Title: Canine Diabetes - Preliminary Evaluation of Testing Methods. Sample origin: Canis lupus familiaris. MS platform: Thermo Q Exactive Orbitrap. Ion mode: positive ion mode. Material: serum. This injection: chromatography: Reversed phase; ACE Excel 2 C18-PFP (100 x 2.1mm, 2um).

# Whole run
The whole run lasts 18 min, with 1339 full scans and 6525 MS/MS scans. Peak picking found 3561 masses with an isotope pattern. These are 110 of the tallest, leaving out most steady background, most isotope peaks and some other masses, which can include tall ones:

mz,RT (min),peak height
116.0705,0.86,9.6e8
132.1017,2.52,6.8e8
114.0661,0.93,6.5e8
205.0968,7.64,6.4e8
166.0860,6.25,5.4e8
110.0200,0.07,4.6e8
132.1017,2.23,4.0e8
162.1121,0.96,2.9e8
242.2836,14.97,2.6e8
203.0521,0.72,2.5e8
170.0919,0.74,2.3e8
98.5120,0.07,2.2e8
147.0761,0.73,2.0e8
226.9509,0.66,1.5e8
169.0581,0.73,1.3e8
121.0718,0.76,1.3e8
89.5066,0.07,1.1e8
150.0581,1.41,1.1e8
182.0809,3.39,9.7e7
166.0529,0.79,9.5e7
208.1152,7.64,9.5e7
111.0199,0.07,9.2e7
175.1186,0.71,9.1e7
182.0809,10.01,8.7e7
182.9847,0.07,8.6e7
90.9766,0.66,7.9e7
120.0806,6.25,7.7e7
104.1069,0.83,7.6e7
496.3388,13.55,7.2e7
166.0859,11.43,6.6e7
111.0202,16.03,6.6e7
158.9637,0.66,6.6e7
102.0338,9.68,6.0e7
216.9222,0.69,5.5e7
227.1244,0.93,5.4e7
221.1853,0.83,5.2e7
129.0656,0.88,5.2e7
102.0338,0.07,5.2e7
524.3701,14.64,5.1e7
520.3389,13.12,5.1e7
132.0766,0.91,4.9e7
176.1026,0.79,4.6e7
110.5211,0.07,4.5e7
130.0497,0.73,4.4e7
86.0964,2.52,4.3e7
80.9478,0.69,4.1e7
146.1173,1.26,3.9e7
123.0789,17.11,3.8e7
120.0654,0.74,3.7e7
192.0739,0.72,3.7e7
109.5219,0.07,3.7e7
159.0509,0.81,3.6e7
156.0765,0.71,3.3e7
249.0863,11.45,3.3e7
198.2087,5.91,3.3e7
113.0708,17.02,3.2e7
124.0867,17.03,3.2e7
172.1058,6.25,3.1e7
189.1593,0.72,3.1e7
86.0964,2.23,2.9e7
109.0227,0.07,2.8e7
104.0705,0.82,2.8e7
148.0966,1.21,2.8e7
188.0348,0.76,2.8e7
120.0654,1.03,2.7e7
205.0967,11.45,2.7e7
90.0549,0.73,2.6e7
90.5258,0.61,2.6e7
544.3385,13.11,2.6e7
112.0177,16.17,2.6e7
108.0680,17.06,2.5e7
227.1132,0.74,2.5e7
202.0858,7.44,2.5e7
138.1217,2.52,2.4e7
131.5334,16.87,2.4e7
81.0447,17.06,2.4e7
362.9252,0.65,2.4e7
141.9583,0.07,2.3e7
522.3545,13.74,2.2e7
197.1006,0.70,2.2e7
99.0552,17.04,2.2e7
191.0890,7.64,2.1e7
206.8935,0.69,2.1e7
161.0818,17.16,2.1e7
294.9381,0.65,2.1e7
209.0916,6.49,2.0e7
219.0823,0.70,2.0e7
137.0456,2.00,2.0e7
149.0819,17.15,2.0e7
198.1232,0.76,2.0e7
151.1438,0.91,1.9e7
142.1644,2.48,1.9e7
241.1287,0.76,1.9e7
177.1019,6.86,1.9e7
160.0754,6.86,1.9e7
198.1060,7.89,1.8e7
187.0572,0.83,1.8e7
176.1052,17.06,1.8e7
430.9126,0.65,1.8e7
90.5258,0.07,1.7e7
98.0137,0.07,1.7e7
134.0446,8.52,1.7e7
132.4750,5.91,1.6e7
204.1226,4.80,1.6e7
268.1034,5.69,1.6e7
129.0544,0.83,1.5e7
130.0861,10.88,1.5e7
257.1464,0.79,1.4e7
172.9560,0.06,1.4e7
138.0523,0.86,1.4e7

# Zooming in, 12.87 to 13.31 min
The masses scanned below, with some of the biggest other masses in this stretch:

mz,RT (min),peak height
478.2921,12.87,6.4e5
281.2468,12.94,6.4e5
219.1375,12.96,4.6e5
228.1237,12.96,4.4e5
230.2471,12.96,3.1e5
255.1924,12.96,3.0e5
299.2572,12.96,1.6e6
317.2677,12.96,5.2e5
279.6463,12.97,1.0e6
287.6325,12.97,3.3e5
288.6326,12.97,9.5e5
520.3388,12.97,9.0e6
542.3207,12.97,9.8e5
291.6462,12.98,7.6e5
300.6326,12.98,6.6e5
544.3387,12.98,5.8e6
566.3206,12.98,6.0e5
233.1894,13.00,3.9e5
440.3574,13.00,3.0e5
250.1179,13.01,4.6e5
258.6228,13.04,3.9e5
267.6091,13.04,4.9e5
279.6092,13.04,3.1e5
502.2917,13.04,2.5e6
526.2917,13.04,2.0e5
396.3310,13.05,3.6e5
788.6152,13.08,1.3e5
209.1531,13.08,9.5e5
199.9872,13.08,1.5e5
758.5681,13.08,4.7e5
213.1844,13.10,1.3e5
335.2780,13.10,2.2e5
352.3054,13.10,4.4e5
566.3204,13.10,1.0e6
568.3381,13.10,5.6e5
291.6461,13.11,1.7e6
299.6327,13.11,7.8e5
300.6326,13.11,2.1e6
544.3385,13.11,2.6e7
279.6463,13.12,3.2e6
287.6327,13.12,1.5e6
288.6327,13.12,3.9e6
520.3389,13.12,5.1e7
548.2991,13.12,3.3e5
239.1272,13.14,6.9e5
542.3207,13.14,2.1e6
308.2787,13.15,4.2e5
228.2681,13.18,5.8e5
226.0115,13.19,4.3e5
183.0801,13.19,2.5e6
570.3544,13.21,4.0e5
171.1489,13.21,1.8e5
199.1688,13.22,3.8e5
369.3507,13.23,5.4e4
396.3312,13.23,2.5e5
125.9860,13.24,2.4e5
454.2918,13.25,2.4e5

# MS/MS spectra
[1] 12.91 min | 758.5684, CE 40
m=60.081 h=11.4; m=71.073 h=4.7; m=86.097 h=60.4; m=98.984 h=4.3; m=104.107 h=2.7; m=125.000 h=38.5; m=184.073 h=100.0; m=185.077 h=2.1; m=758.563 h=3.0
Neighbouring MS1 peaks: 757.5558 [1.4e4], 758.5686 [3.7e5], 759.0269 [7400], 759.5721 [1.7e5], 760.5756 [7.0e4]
phosphatidylcholine; PC 34:2; C42H80NO8P; [M+H]+.

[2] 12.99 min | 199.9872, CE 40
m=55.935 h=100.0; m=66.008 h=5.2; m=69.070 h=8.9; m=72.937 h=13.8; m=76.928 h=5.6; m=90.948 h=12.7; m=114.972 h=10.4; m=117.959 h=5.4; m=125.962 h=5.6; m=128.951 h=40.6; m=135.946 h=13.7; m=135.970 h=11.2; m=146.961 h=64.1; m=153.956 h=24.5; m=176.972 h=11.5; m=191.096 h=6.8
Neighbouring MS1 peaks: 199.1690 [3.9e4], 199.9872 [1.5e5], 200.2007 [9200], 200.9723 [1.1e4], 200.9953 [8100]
Reads as inorganic or metal-containing ion. Confidence 0.80.

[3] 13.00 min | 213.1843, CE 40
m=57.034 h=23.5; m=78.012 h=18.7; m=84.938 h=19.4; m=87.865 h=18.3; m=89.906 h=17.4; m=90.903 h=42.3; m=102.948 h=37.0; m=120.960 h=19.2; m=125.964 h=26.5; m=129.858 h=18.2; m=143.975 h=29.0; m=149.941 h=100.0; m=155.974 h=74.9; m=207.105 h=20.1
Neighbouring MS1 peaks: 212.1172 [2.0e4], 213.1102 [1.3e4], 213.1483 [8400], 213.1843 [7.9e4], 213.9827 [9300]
Reads as inorganic or metal-containing ion. Confidence 0.80.

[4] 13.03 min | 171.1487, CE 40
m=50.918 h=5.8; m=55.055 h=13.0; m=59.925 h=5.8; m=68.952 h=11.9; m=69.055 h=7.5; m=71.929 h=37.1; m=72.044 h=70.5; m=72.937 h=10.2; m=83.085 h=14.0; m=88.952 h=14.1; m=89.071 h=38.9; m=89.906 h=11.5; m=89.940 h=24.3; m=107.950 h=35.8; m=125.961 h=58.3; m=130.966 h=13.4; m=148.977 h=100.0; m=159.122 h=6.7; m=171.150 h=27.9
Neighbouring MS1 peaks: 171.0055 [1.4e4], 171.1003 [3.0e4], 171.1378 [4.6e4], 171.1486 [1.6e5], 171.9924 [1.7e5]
Peaks explained: 89.071 C3H9N2O+, 83.085 C6H11+, 72.044 C3H6NO+, 55.055 C4H7+. Ion formula probably C9H19N2O+. Much of the strong signal is not assigned to this ion.

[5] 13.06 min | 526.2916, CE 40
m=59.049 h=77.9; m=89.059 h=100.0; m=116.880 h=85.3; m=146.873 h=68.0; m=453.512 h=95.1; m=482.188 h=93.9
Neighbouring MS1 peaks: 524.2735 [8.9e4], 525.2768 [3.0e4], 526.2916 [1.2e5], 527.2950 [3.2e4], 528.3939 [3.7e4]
Ion formula C27H45NO7P+; adduct and structure open. A better scan would help confirm this. Much of the strong signal is not assigned to this ion.

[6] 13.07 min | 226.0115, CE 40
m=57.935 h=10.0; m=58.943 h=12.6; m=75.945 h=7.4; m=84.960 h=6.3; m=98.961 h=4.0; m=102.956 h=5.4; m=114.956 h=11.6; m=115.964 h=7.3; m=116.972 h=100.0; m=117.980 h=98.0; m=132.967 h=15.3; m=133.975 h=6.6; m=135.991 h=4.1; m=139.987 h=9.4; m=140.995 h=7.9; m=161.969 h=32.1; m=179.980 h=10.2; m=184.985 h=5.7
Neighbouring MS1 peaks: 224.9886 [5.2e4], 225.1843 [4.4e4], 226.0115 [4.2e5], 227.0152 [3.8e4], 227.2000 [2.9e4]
Reads as inorganic or metal-containing ion. Confidence 0.80.

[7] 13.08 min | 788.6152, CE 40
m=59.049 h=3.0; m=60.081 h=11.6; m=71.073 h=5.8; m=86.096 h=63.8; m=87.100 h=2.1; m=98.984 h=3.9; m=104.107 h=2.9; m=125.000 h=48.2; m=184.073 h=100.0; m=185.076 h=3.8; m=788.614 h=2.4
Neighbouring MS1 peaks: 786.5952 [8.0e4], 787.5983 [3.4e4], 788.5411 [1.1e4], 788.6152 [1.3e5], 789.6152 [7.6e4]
Assigned product ions: 184.073 C5H15NO4P+, 86.096 C5H12N+. PC 36:1, C44H86NO8P, [M+H]+; phosphatidylcholine by its class-specific fragments.

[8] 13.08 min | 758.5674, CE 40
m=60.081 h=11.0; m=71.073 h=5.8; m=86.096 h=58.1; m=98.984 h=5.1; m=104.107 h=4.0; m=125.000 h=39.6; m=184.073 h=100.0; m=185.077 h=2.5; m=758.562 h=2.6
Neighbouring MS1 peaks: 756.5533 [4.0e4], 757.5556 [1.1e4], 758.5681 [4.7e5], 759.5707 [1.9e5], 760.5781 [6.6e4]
Assigned ions: 184.073 C5H15NO4P+, 125.000 C2H6O4P+, 98.984 H4O4P+, 86.096 C5H12N+, 60.081 C3H10N+. Fragments are those of a phosphatidylcholine. Mass fits PC 34:2, C42H80NO8P, as [M+H]+.

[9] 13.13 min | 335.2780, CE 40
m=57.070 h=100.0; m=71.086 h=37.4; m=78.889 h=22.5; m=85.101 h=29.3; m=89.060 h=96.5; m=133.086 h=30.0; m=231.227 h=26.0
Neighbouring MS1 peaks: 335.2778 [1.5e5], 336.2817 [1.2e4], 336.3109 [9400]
Assigned ions: 71.086 C5H11+, 57.070 C4H9+. Tentatively 2-[2-[2-(2-decoxyethoxy)ethoxy]ethoxy]ethanol, CCCCCCCCCCOCCOCCOCCOCCO or a related isomer (C18H38O5, [M+H]+). Confidence 0.67.

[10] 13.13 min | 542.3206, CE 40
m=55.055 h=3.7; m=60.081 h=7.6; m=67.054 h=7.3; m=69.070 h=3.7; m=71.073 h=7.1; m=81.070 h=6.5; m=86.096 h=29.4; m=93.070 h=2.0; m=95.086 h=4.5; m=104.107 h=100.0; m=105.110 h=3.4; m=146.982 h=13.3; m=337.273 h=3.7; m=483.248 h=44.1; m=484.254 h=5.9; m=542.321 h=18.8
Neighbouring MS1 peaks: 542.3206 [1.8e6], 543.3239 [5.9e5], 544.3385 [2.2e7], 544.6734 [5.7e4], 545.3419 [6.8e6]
Losses from the precursor: C3H9N to 483.248. Fragment formulas: 483.248 C23H41NaO7P+, 146.982 C2H5NaO4P+, 104.107 C5H14NO+, 86.096 C5H12N+, 67.054 C5H7+, 60.081 C3H10N+. Likely formula C26H50NO7P ([M+Na]+, ion C26H50NNaO7P+). Confidence 0.97.

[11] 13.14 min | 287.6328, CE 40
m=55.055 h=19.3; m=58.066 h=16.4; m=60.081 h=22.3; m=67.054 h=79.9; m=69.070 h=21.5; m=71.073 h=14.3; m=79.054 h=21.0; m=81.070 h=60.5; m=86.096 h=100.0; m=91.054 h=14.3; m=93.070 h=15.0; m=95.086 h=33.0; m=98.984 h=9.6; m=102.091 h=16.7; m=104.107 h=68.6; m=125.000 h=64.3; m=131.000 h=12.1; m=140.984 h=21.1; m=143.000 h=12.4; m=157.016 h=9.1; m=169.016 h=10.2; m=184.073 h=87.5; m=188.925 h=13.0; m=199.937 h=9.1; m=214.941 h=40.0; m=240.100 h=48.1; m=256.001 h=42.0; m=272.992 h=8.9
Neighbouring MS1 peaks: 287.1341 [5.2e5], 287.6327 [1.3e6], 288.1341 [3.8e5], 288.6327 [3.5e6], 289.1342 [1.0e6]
Reads as multiply charged ion. Another ion of the same compound would help confirm this. Confidence 0.90.

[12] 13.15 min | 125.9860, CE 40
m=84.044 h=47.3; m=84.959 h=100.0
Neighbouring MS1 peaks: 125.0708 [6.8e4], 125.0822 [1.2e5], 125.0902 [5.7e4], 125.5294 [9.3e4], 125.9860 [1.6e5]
Reads as inorganic or metal-containing ion. A better scan would help confirm this. Confidence 0.78.

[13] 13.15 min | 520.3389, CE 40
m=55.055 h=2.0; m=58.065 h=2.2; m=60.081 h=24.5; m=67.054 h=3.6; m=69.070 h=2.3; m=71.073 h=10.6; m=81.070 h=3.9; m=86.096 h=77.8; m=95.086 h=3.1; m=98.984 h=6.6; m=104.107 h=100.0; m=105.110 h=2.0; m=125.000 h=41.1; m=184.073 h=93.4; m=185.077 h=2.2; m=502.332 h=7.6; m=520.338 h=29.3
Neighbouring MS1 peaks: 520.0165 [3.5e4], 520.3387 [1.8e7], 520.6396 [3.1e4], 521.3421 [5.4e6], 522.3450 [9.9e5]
Elutes with scan 10, and the two masses fit one molecule, C26H50NO7P, as [M+Na]+ there and [M+H]+ here. Fragment formulas: 184.073 C5H15NO4P+, 104.107 C5H14NO+. Level 3: LPC 18:2 | C26H50NO7P | [M+H]+.

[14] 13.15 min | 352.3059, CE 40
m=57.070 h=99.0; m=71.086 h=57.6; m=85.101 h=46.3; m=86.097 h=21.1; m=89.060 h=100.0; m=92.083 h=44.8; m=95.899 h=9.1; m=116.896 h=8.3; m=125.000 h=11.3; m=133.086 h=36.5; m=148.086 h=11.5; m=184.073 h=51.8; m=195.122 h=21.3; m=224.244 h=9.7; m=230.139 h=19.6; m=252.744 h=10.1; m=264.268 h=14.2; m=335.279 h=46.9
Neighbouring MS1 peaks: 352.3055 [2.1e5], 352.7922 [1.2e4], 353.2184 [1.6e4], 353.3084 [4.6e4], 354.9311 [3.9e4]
Comes out with scan 9, and together they fit one molecule, C18H38O5, as [M+H]+ there and [M+NH4]+ here. From this scan alone: Losses from the precursor: NH3 to 335.279. No formula scored well. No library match.

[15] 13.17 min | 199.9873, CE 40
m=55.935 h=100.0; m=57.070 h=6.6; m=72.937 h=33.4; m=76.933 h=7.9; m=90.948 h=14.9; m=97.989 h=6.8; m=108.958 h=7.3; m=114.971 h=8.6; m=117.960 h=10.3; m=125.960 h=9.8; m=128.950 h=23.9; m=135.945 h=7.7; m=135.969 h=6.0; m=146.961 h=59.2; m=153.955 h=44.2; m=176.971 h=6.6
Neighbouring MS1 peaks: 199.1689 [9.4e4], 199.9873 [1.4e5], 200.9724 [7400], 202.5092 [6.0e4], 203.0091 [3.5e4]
Reads as inorganic or metal-containing ion. Confidence 0.80.

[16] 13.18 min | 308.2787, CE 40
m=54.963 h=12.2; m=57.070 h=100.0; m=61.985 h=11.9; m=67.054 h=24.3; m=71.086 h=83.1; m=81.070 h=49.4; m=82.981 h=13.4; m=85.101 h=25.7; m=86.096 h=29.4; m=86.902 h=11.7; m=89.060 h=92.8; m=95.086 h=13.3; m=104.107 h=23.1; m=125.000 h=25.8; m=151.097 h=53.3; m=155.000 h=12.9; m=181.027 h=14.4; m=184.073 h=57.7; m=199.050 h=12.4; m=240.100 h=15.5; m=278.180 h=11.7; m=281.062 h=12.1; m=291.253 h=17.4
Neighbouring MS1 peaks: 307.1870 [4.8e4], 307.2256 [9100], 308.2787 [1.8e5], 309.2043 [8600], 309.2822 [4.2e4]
Losses from the precursor: NH3 to 291.253. No formula scored well. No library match.

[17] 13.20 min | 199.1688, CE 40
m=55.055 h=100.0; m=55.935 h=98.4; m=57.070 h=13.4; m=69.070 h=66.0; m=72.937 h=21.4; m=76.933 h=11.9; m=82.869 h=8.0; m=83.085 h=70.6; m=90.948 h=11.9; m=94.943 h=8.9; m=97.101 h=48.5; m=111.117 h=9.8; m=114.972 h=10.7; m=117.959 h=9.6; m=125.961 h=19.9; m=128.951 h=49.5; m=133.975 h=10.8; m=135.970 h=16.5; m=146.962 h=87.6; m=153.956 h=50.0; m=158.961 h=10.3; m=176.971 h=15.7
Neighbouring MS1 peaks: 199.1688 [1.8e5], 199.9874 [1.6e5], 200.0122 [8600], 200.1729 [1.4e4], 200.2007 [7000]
Peaks explained: 83.085 C6H11+, 69.070 C5H9+, 55.055 C4H7+. Ion formula C12H23O2+; adduct and structure open. Much of the strong signal is not assigned to this ion.

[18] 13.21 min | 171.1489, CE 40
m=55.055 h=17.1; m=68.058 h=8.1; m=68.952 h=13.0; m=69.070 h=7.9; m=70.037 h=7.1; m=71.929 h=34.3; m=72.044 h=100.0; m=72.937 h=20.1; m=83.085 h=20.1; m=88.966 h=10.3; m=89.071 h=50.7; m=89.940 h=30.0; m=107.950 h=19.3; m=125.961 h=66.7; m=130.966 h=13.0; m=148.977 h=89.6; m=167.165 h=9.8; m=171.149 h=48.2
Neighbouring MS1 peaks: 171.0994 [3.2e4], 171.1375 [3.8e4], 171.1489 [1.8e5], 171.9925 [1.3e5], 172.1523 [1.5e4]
Assigned ions: 89.071 C3H9N2O+, 83.085 C6H11+, 72.044 C3H6NO+, 69.070 C5H9+, 55.055 C4H7+. Tentatively 3-Cyclohexyl-1,1-dimethylurea, CN(C)C(=O)NC1CCCCC1 or a related isomer (C9H18N2O, [M+H]+). Much of the strong signal is not assigned to this ion.

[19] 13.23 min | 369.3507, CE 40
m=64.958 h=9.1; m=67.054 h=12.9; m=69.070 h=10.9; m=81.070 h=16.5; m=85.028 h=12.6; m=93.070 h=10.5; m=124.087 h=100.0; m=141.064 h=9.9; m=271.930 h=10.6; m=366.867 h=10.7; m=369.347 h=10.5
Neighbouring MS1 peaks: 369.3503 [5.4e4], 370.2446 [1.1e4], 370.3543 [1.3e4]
Ion formula C27H45+; adduct and structure open. A better scan would help confirm this. Much of the strong signal is not assigned to this ion.

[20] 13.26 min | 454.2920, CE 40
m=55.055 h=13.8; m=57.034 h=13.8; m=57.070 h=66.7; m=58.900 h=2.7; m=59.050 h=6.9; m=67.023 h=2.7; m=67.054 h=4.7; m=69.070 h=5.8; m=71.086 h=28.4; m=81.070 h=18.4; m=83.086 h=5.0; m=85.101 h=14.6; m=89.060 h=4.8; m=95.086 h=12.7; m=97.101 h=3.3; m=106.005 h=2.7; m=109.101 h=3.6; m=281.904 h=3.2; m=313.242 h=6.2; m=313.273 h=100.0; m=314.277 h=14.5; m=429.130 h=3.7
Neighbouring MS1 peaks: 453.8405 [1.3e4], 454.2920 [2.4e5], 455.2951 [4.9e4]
Assigned ions: 313.273 C19H37O3+, 81.070 C6H9+, 71.086 C5H11+, 57.070 C4H9+. [M+H]+ of LPE 16:0, C21H44NO7P (rule-based lipid annotation).

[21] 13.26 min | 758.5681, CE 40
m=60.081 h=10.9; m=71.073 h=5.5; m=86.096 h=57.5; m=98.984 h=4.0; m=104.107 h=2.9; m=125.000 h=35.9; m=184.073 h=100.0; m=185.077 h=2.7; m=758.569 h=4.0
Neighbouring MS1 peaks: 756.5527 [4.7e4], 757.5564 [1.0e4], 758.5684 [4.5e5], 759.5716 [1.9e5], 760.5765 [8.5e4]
Fragments: 184.073 C5H15NO4P+, 125.000 C2H6O4P+, 86.096 C5H12N+, 60.081 C3H10N+. Lipid: PC 34:2 (C42H80NO8P, [M+H]+).

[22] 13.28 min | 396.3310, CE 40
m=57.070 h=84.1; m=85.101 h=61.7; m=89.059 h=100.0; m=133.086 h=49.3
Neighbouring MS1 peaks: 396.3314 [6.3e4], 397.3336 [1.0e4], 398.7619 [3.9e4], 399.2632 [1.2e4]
Assigned ions: 133.086 C6H13O3+, 89.059 C4H9O2+, 85.101 C6H13+, 57.070 C4H9+. Likely formula C20H42O6 ([M+NH4]+, ion C20H46NO6+). Confidence 0.97.
Candidates for C20H42O6 [M+NH4]+, with the chance of each: 2-[2-[2-[2-(2-decoxyethoxy)ethoxy]ethoxy]ethoxy]ethanol, CCCCCCCCCCOCCOCCOCCOCCOCCO 49%; CCCCCCC(C)CCOCCOCCOCCOCCOCCO 4%; CCCCC(C)CCCCOCCOCCOCCOCCOCCO 3%; none of these 44%

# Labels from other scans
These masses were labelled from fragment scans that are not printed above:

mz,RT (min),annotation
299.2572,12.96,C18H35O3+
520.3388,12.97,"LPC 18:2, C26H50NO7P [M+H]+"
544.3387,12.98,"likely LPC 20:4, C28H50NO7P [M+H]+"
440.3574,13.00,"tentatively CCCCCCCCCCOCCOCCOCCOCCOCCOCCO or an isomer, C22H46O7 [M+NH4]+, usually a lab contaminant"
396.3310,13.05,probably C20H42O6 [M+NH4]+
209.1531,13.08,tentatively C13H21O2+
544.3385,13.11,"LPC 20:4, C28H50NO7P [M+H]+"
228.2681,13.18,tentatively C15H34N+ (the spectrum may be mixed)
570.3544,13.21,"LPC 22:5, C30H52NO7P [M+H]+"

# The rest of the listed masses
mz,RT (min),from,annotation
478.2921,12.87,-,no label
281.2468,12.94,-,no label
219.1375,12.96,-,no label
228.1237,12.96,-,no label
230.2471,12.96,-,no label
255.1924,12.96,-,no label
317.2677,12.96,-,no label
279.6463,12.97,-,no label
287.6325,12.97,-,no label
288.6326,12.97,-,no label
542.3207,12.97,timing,probably [M+Na]+ of the molecule that gives 520.3388 (LPC 18:2)
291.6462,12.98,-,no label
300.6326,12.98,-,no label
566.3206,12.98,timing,probably [M+Na]+ of the molecule that gives 544.3387 (likely LPC 20:4)
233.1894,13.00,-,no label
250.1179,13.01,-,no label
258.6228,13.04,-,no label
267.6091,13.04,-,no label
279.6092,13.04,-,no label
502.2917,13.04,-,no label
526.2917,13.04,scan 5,probably C27H45NO7P+ (the spectrum may be mixed)
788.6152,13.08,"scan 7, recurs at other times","PC 36:1, C44H86NO8P [M+H]+ (perhaps background, or a peak's tail)"
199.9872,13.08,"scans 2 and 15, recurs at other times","probably an inorganic or metal-containing ion (perhaps background, or a peak's tail)"
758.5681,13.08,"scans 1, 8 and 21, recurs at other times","PC 34:2, C42H80NO8P [M+H]+ (perhaps background, or a peak's tail)"
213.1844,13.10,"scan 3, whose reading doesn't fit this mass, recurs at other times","no label (perhaps background, or a peak's tail)"
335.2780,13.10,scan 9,"tentatively 2-[2-[2-(2-decoxyethoxy)ethoxy]ethoxy]ethanol or an isomer, C18H38O5 [M+H]+, usually a lab contaminant"
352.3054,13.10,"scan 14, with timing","probably [M+NH4]+ of the molecule that gives 335.2780 (C18H38O5), usually a lab contaminant"
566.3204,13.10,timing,probably [M+Na]+ of the molecule that gives 544.3385 (LPC 20:4)
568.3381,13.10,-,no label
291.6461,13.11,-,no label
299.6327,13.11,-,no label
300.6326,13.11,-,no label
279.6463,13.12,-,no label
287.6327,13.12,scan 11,probably a multiply charged ion
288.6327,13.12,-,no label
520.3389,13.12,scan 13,"LPC 18:2, C26H50NO7P [M+H]+"
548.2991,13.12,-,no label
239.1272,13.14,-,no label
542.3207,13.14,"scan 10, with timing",probably [M+Na]+ of the molecule that gives 520.3389 (LPC 18:2)
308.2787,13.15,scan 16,no label
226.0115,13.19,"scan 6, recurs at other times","probably an inorganic or metal-containing ion (perhaps background, or a peak's tail)"
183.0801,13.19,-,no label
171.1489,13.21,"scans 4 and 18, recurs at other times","tentatively 3-Cyclohexyl-1,1-dimethylurea or an isomer, C9H18N2O [M+H]+ (the spectrum may be mixed) (perhaps background, or a peak's tail)"
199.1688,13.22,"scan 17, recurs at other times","probably C12H23O2+ (the spectrum may be mixed) (perhaps background, or a peak's tail)"
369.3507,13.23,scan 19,probably C27H45+ (the spectrum may be mixed)
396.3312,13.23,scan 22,probably C20H42O6 [M+NH4]+
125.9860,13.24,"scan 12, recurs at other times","probably an inorganic or metal-containing ion (perhaps background, or a peak's tail)"
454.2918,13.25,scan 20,"LPE 16:0, C21H44NO7P [M+H]+"

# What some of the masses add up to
- At 12.97 min, 2 masses probably come from one molecule, LPC 18:2 (C26H50NO7P): 520.3388 [M+H]+ and 542.3207 [M+Na]+.
- At 12.98 min, 2 masses probably come from one molecule, likely LPC 20:4 (C28H50NO7P): 544.3387 [M+H]+ and 566.3206 [M+Na]+.
- At 13.10 min, 2 masses probably come from one molecule, tentatively 2-[2-[2-(2-decoxyethoxy)ethoxy]ethoxy]ethanol or an isomer (C18H38O5), usually a lab contaminant: 335.2780 [M+H]+ and 352.3054 [M+NH4]+.
- At 13.11 min, 2 masses probably come from one molecule, LPC 20:4 (C28H50NO7P): 544.3385 [M+H]+ and 566.3204 [M+Na]+.
- At 13.12 min, 2 masses probably come from one molecule, LPC 18:2 (C26H50NO7P): 520.3389 [M+H]+ and 542.3207 [M+Na]+.